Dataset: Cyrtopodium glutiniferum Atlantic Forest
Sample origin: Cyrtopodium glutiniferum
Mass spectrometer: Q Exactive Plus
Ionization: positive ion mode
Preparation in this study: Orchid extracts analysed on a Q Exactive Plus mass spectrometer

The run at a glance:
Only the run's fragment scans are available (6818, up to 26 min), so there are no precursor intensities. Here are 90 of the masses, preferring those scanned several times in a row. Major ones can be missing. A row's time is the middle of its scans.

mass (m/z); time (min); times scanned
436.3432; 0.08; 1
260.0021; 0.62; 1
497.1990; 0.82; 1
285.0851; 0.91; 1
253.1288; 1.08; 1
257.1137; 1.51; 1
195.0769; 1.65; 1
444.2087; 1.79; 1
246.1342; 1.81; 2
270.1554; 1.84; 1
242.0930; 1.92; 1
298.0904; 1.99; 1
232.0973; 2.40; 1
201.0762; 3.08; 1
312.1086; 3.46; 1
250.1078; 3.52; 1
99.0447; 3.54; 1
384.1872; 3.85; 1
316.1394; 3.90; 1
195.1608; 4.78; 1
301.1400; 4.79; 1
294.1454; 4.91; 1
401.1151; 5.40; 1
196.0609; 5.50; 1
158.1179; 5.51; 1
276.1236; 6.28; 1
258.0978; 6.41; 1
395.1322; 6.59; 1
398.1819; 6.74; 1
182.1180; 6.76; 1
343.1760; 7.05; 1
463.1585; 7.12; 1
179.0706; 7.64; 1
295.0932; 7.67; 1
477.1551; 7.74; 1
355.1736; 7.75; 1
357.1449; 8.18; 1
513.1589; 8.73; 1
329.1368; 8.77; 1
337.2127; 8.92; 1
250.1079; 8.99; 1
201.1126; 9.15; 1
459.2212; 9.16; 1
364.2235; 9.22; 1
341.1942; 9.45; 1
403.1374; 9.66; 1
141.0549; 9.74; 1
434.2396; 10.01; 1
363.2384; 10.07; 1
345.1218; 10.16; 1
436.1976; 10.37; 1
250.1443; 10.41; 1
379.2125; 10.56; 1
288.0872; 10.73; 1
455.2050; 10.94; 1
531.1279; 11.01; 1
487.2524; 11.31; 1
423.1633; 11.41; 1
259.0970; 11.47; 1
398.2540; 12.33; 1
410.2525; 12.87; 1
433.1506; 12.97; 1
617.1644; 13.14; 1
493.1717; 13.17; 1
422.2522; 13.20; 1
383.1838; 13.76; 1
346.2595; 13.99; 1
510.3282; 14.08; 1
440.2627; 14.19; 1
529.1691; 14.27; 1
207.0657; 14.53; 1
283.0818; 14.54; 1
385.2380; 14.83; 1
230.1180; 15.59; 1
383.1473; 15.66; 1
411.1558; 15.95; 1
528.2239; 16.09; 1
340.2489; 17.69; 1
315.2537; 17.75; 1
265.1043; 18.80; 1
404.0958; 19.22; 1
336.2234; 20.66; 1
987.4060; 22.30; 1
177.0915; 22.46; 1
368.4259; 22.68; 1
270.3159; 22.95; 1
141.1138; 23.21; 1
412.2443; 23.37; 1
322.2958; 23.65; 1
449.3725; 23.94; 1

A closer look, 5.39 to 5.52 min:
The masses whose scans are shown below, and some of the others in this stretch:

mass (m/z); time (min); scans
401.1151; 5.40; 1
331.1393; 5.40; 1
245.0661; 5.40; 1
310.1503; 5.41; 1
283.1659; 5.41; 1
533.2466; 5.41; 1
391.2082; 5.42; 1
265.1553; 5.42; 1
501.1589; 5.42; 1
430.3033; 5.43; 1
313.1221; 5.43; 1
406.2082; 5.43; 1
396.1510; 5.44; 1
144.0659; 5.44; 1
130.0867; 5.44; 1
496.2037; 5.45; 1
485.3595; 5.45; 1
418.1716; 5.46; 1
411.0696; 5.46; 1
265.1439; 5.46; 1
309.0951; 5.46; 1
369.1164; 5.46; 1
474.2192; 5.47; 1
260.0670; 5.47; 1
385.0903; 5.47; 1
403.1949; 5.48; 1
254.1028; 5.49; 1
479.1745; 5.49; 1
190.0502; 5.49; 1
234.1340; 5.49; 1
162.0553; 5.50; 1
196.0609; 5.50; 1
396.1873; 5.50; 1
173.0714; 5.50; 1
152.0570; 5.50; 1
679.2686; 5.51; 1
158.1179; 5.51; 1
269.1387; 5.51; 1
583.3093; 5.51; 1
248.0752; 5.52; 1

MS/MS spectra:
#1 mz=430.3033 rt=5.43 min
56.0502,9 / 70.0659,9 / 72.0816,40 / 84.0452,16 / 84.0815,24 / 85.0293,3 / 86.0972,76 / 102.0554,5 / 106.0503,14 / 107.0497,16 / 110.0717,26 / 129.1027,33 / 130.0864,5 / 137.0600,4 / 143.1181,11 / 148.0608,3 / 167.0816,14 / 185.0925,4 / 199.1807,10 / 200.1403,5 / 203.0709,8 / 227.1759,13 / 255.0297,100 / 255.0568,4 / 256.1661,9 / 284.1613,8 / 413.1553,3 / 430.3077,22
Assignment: Ion formula probably C20H40N5O5+. Confidence 0.65.
Assigned peaks:
  m/z 430.3077 C20H40N5O5+ precursor
  m/z 284.1613 C13H22N3O4+
  m/z 256.1661 C12H22N3O3+
  m/z 227.1759 C12H23N2O2+
  m/z 203.0709 C12H11O3+
  m/z 200.1403 C9H18N3O2+
  m/z 199.1807 C11H23N2O+
  m/z 185.0925 C8H13N2O3+
  m/z 167.0816 C8H11N2O2+
  m/z 143.1181 C7H15N2O+
  m/z 130.0864 C6H12NO2+
  m/z 129.1027 C6H13N2O+
  m/z 110.0717 C5H8N3+
  m/z 107.0497 C7H7O+
  m/z 106.0503 C3H8NO3+
  m/z 102.0554 C4H8NO2+
  m/z 86.0972 C5H12N+
  m/z 84.0815 C5H10N+
  m/z 84.0452 C4H6NO+
  m/z 72.0816 C4H10N+
  m/z 70.0659 C4H8N+
  m/z 56.0502 C3H6N+

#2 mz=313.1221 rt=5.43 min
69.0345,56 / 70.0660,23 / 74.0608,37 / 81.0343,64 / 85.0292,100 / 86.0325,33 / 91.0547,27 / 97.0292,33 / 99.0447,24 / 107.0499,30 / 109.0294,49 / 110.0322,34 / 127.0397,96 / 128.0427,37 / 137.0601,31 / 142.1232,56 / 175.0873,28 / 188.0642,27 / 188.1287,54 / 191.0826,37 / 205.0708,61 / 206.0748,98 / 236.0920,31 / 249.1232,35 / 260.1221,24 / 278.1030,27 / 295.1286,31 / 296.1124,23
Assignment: By mass alone: 142.1232 C8H16NO+, 127.0397 C6H7O3+, 109.0294 C6H5O2+, 107.0499 C7H7O+, 99.0447 C5H7O2+, 97.0292 C5H5O2+, 91.0547 C7H7+, 85.0292 C4H5O2+, 81.0343 C5H5O+, 74.0608 C3H8NO+, 70.0660 C4H8N+. Commonly read as 91.0547 (benzyl or tropylium), 70.0660 (proline immonium), though other structures fit.

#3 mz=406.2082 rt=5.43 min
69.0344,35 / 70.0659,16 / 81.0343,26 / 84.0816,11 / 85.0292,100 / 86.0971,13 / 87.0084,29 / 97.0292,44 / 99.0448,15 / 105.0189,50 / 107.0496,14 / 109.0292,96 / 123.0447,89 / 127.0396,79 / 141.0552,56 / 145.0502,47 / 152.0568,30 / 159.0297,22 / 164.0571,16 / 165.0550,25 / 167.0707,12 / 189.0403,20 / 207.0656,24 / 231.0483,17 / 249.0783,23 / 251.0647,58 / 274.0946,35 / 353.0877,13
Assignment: Ion formula probably C18H32NO9+. Confidence 0.83.
Assigned peaks:
  m/z 207.0656 C11H11O4+
  m/z 189.0403 C7H9O6+
  m/z 167.0707 C9H11O3+
  m/z 165.0550 C9H9O3+
  m/z 164.0571 C5H10NO5+
  m/z 159.0297 C6H7O5+
  m/z 152.0568 C4H10NO5+
  m/z 145.0502 C6H9O4+
  m/z 141.0552 C7H9O3+
  m/z 127.0396 C6H7O3+
  m/z 123.0447 C7H7O2+
  m/z 109.0292 C6H5O2+
  m/z 107.0496 C7H7O+
  m/z 105.0189 C3H5O4+
  m/z 99.0448 C5H7O2+
  m/z 97.0292 C5H5O2+
  m/z 87.0084 C3H3O3+
  m/z 86.0971 C5H12N+
  m/z 85.0292 C4H5O2+
  m/z 84.0816 C5H10N+
  m/z 81.0343 C5H5O+
  m/z 70.0659 C4H8N+
  m/z 69.0344 C4H5O+

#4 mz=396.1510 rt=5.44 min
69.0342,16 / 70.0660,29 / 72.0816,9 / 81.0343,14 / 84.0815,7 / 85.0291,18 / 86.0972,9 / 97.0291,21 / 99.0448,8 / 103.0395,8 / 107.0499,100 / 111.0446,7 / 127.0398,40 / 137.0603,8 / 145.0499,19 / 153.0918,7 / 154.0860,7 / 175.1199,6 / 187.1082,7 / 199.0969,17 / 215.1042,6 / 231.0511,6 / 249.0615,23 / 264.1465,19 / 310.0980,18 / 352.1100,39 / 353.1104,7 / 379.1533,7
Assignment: Ion formula probably C15H26NO11+. Confidence 0.58.
Assigned peaks:
  m/z 264.1465 C11H22NO6+
  m/z 249.0615 C9H13O8+
  m/z 231.0511 C9H11O7+
  m/z 199.0969 C10H15O4+
  m/z 153.0918 C9H13O2+
  m/z 145.0499 C6H9O4+
  m/z 137.0603 C8H9O2+
  m/z 127.0398 C6H7O3+
  m/z 111.0446 C6H7O2+
  m/z 107.0499 C7H7O+
  m/z 103.0395 C4H7O3+
  m/z 99.0448 C5H7O2+
  m/z 97.0291 C5H5O2+
  m/z 85.0291 C4H5O2+
  m/z 81.0343 C5H5O+
  m/z 69.0342 C4H5O+

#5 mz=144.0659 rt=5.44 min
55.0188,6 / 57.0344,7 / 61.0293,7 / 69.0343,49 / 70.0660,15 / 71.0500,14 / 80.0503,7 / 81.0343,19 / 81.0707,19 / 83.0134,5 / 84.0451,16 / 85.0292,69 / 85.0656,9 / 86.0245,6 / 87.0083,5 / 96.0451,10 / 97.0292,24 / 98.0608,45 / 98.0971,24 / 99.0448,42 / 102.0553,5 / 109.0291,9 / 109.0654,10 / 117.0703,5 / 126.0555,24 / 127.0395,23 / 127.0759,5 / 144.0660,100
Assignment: Composition C6H10NO3+; not identified further. Confidence 0.99.
Assigned peaks:
  m/z 144.0660 C6H10NO3+ precursor
  m/z 127.0395 C6H7O3+ (NH3 lost)
  m/z 126.0555 C6H8NO2+ (H2O lost)
  m/z 109.0291 C6H5O2+ (H2O + NH3 lost)
  m/z 102.0553 C4H8NO2+ (C2H2O lost)
  m/z 99.0448 C5H7O2+ (CH3NO lost)
  m/z 98.0608 C5H8NO+ (CH2O2 lost)
  m/z 97.0292 C5H5O2+ (CH5NO lost)
  m/z 96.0451 C5H6NO+ (CH4O2 lost)
  m/z 87.0083 C3H3O3+ (C3H7N lost)
  m/z 86.0245 C3H4NO2+ (C3H6O lost)
  m/z 85.0656 C5H9O+ (CHNO2 lost)
  m/z 85.0292 C4H5O2+ (C2H5NO lost)
  m/z 84.0451 C4H6NO+ (C2H4O2 lost)
  m/z 83.0134 C4H3O2+ (C2H7NO lost)
  m/z 81.0343 C5H5O+ (CH5NO2 lost)
  m/z 80.0503 C5H6N+ (CH2O2 + H2O lost)
  m/z 71.0500 C4H7O+ (C2H3NO2 lost)
  m/z 70.0660 C4H8N+ (C2H2O3 lost)
  m/z 69.0343 C4H5O+ (C2H5NO2 lost)
  m/z 61.0293 C2H5O2+ (C4H5NO lost)
  m/z 57.0344 C3H5O+ (C3H5NO2 lost)
  m/z 55.0188 C3H3O+ (C3H7NO2 lost)

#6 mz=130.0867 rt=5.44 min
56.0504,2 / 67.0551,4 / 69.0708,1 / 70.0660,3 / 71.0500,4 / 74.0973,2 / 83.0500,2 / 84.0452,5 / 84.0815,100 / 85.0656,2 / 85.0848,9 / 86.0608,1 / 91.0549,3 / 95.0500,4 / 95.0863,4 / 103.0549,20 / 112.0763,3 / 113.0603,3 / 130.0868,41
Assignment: Ion C6H12NO2+, likely [M+H]+ of C6H11NO2; structure open. Confidence 0.91.
Assigned peaks:
  m/z 130.0868 C6H12NO2+ precursor
  m/z 95.0500 C6H7O+ (H2O + NH3 lost)
  m/z 84.0815 C5H10N+ (CH2O2 lost)
  m/z 84.0452 C4H6NO+ (C2H6O lost)
  m/z 71.0500 C4H7O+ (C2H5NO lost)
  m/z 67.0551 C5H7+ (CH5NO2 lost)

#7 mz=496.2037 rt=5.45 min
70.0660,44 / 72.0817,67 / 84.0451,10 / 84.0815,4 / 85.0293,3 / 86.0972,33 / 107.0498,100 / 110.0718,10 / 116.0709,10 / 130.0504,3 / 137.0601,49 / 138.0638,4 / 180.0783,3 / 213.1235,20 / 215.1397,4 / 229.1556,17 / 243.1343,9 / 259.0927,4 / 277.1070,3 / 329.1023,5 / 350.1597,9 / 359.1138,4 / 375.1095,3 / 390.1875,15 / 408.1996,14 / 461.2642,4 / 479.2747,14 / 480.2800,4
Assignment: Ion formula probably C20H34NO13+. Confidence 0.51.
Assigned peaks:
  m/z 137.0601 C8H9O2+
  m/z 107.0498 C7H7O+

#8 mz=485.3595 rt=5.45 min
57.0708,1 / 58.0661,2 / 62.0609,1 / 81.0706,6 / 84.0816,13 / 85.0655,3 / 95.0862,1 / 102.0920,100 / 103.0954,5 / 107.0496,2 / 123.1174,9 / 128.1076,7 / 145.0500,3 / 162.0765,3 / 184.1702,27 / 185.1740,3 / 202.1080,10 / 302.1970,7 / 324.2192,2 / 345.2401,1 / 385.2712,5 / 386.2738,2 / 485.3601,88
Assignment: [M+H]+ of C26H48N2O6; a weak lead is CC1(C)CC(OC(=O)CCC(=O)OC2CC(C)(C)N(CCO)C(C)(C)C2)CC(C)(C)N1CCO or something close to it. Confidence 0.52.
Structure candidates for C26H48N2O6 [M+H]+, most likely first:
  0.30 CC1(C)CC(OC(=O)CCC(=O)OC2CC(C)(C)N(CCO)C(C)(C)C2)CC(C)(C)N1CCO
  0.03 CCON1C(C)(C)CC(OC(=O)CCC(=O)OC2CC(C)(C)N(OCC)C(C)(C)C2)CC1(C)C
  0.03 CC1(C)CC(O)CC(C)(C)N1CCOC(=O)CCC(=O)OC1CC(C)(C)N(CCO)C(C)(C)C1 (in silico)
  0.03 CC(O)N1C(C)(C)CC(OC(=O)CCC(=O)OC2CC(C)(C)N(C(C)O)C(C)(C)C2)CC1(C)C
  0.61 none of these
Assigned peaks:
  m/z 485.3601 C26H49N2O6+ precursor
  m/z 385.2712 C20H37N2O5+
  m/z 302.1970 C15H28NO5+
  m/z 202.1080 C9H16NO4+
  m/z 184.1702 C11H22NO+
  m/z 128.1076 C7H14NO+
  m/z 123.1174 C9H15+
  m/z 102.0920 C5H12NO+
  m/z 84.0816 C5H10N+
  m/z 81.0706 C6H9+

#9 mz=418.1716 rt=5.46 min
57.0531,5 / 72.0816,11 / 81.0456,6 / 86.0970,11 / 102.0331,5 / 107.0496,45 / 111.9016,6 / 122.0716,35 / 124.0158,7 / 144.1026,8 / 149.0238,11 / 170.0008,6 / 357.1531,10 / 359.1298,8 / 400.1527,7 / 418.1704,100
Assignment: By mass alone: 149.0238 C8H5O3+, 144.1026 C7H14NO2+, 122.0716 C6H8N3+, 107.0496 C7H7O+, 86.0970 C5H12N+, 81.0456 C4H5N2+, 72.0816 C4H10N+. Commonly read as 149.0238 (phthalate), 86.0970 (leucine or isoleucine immonium), though other structures fit.

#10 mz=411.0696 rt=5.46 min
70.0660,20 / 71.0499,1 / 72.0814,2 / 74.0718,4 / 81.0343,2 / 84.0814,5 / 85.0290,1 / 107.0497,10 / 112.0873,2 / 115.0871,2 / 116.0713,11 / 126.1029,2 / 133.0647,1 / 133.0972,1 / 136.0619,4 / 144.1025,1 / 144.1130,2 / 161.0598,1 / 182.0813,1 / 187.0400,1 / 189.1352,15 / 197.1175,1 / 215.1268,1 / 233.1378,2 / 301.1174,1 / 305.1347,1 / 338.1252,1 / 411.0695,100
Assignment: By mass alone: 144.1025 C7H14NO2+, 126.1029 C6H12N3+, 116.0713 C5H10NO2+, 115.0871 C5H11N2O+, 112.0873 C5H10N3+, 107.0497 C7H7O+, 85.0290 C4H5O2+, 84.0814 C5H10N+, 81.0343 C5H5O+, 74.0718 C2H8N3+, 72.0814 C4H10N+, 71.0499 C4H7O+. Commonly read as 84.0814 (lysine or pipecolate immonium), though other structures fit.

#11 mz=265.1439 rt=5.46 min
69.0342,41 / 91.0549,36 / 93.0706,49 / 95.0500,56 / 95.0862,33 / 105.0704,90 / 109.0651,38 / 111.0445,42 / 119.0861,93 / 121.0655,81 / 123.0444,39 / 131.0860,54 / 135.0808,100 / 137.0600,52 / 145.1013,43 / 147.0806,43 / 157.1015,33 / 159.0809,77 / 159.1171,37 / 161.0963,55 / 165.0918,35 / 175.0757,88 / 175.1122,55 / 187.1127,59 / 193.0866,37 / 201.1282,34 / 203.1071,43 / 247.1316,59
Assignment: Losses from the precursor: CH2O2 + H2O to 201.1282, C6H10O4 to 119.0861. Candidate ion formulas, none certain: C15H21O4+, score 0.89. Assuming C15H21O4+: fragment formulas: 203.1071 C13H15O2+, 201.1282 C14H17O+, 193.0866 C11H13O3+, 187.1127 C13H15O+, 175.1122 C12H15O+, 175.0757 C11H11O2+, 165.0918 C10H13O2+, 161.0963 C11H13O+, 159.1171 C12H15+, 159.0809 C11H11O+, 157.1015 C12H13+, 147.0806 C10H11O+, 145.1013 C11H13+, 137.0600 C8H9O2+, 135.0808 C9H11O+, 131.0860 C10H11+, 123.0444 C7H7O2+, 121.0655 C8H9O+, 119.0861 C9H11+, 111.0445 C6H7O2+, 109.0651 C7H9O+, 105.0704 C8H9+, 95.0862 C7H11+, 95.0500 C6H7O+, 93.0706 C7H9+, 91.0549 C7H7+, 69.0342 C4H5O+. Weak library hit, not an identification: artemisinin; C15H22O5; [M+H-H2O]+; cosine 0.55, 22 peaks.

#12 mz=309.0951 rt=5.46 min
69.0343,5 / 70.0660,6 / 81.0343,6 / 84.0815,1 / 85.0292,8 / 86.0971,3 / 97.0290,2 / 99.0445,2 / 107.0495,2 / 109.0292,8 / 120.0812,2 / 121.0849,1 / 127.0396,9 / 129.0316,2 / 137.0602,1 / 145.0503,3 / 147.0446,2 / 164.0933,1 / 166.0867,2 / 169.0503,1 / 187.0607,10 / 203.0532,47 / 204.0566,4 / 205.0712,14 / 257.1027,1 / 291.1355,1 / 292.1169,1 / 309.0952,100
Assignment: By mass alone: 145.0503 C6H9O4+, 127.0396 C6H7O3+, 120.0812 C8H10N+, 109.0292 C6H5O2+, 97.0290 C5H5O2+, 86.0971 C5H12N+, 85.0292 C4H5O2+, 81.0343 C5H5O+, 69.0343 C4H5O+.

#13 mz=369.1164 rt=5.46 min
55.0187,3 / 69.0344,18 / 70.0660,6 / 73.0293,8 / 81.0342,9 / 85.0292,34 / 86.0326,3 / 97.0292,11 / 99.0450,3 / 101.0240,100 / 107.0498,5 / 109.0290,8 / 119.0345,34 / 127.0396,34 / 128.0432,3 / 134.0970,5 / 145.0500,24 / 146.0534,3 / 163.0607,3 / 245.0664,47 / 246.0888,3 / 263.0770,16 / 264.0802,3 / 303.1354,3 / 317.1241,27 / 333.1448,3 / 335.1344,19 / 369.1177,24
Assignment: By mass alone: 145.0500 C6H9O4+, 127.0396 C6H7O3+, 119.0345 C4H7O4+, 109.0290 C6H5O2+, 101.0240 C4H5O3+, 97.0292 C5H5O2+, 85.0292 C4H5O2+, 81.0342 C5H5O+, 73.0293 C3H5O2+. Candidate ion formulas, none certain: C15H22NaO9+, score 0.49.

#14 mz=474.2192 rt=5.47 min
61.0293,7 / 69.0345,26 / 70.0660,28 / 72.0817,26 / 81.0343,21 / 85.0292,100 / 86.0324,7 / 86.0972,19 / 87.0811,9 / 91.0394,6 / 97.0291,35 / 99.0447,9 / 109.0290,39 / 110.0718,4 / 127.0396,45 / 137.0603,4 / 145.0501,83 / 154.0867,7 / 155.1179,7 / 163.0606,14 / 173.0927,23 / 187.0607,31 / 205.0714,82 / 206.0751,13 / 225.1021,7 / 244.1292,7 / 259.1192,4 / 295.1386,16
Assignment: Composition C18H36NO13+; not identified further. Confidence 0.99.
Assigned peaks:
  m/z 205.0714 C8H13O6+
  m/z 187.0607 C8H11O5+
  m/z 163.0606 C6H11O5+
  m/z 154.0867 C8H12NO2+
  m/z 145.0501 C6H9O4+
  m/z 127.0396 C6H7O3+
  m/z 109.0290 C6H5O2+
  m/z 99.0447 C5H7O2+
  m/z 97.0291 C5H5O2+
  m/z 91.0394 C3H7O3+
  m/z 87.0811 C5H11O+
  m/z 85.0292 C4H5O2+
  m/z 81.0343 C5H5O+
  m/z 69.0345 C4H5O+
  m/z 61.0293 C2H5O2+

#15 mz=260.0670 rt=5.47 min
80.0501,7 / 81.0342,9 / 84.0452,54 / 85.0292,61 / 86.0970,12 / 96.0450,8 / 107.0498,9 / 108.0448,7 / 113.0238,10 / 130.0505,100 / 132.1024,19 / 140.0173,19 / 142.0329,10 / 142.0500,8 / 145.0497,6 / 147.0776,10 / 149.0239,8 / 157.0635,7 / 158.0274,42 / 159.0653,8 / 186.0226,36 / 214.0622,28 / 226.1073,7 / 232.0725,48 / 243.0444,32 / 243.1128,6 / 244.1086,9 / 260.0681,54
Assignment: Composition C12H10N3O4+; not identified further. A better scan would help confirm this.

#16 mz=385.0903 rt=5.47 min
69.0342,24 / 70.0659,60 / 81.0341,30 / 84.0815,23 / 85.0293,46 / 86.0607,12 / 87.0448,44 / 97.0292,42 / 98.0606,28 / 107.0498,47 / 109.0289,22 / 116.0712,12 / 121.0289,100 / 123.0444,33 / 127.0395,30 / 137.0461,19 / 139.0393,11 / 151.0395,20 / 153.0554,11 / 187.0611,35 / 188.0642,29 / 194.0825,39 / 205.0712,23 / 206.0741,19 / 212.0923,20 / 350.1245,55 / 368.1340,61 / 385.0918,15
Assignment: By mass alone: 153.0554 C8H9O3+, 151.0395 C8H7O3+, 139.0393 C7H7O3+, 137.0461 C5H5N4O+, 127.0395 C6H7O3+, 123.0444 C7H7O2+, 116.0712 C5H10NO2+, 109.0289 C6H5O2+, 107.0498 C7H7O+, 98.0606 C5H8NO+, 97.0292 C5H5O2+, 87.0448 C4H7O2+, 86.0607 C4H8NO+, 85.0293 C4H5O2+, 84.0815 C5H10N+, 81.0341 C5H5O+, 70.0659 C4H8N+, 69.0342 C4H5O+. Commonly read as 84.0815 (lysine or pipecolate immonium), 70.0659 (proline immonium), though other structures fit.

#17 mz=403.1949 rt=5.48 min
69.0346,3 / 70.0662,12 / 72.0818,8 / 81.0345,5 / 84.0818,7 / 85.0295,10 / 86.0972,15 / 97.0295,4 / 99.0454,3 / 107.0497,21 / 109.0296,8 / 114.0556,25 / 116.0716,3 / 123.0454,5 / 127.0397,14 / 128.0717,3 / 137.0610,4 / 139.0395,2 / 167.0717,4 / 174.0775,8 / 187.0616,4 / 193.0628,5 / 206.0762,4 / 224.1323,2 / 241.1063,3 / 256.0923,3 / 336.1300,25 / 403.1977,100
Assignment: By mass alone: 174.0775 C7H12NO4+, 167.0717 C9H11O3+, 139.0395 C7H7O3+, 128.0717 C6H10NO2+, 127.0397 C6H7O3+, 116.0716 C5H10NO2+, 114.0556 C5H8NO2+, 107.0497 C7H7O+, 86.0972 C5H12N+. Commonly read as 86.0972 (leucine or isoleucine immonium), though other structures fit.

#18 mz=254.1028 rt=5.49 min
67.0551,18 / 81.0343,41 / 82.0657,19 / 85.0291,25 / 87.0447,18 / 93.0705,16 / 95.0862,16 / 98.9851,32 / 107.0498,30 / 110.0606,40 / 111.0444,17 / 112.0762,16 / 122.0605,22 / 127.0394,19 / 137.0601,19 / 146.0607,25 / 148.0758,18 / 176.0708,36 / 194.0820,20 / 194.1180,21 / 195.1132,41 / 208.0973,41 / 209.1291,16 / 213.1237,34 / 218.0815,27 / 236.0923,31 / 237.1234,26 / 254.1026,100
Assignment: Composition C12H16NO5+; not identified further. Confidence 0.98.
Assigned peaks:
  m/z 254.1026 C12H16NO5+ precursor
  m/z 236.0923 C12H14NO4+ (H2O lost)
  m/z 218.0815 C12H12NO3+ (2 H2O lost)
  m/z 208.0973 C11H14NO3+ (CH2O2 lost)
  m/z 194.0820 C10H12NO3+ (C2H4O2 lost)
  m/z 176.0708 C10H10NO2+ (C2H6O3 lost)
  m/z 148.0758 C9H10NO+
  m/z 146.0607 C9H8NO+
  m/z 137.0601 C8H9O2+
  m/z 127.0394 C6H7O3+
  m/z 122.0605 C7H8NO+
  m/z 112.0762 C6H10NO+
  m/z 111.0444 C6H7O2+
  m/z 110.0606 C6H8NO+
  m/z 107.0498 C7H7O+
  m/z 95.0862 C7H11+
  m/z 93.0705 C7H9+
  m/z 87.0447 C4H7O2+
  m/z 85.0291 C4H5O2+
  m/z 82.0657 C5H8N+
  m/z 81.0343 C5H5O+
  m/z 67.0551 C5H7+

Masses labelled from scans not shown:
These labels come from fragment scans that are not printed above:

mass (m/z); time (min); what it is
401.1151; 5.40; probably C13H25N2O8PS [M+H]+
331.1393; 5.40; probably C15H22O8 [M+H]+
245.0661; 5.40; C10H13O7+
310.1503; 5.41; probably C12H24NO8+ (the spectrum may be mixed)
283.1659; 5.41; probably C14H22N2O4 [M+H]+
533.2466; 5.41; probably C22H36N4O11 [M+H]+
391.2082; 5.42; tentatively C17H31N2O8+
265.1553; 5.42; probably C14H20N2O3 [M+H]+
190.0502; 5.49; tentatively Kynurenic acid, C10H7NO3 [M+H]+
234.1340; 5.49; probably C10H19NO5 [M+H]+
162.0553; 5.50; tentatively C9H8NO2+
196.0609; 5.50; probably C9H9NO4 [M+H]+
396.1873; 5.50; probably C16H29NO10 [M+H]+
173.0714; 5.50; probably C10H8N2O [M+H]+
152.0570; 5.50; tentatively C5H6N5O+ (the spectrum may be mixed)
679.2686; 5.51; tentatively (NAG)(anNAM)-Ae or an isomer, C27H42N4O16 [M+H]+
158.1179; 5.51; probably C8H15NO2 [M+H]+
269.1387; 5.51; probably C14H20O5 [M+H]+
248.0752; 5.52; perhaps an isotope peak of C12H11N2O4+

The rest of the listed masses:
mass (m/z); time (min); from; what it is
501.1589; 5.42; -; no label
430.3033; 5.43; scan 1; tentatively C20H40N5O5+
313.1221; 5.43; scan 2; no label
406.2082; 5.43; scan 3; tentatively C18H32NO9+
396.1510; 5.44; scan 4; tentatively C15H26NO11+
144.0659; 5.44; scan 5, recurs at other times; C6H10NO3+ (perhaps background, or a peak's tail)
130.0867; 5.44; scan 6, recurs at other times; probably C6H11NO2 [M+H]+ (perhaps background, or a peak's tail)
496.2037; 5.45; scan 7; tentatively C20H34NO13+
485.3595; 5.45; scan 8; tentatively CC1(C)CC(OC(=O)CCC(=O)OC2CC(C)(C)N(CCO)C(C)(C)C2)CC(C)(C)N1CCO or an isomer, C26H48N2O6 [M+H]+, usually a lab contaminant
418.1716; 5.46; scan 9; no label
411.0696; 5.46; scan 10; no label
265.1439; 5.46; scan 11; no label
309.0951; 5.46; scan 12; no label
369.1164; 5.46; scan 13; no label
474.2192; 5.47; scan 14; C18H36NO13+
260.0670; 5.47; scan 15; probably C12H10N3O4+
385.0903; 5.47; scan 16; no label
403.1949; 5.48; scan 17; no label
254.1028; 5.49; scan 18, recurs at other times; C12H16NO5+ (perhaps background, or a peak's tail)
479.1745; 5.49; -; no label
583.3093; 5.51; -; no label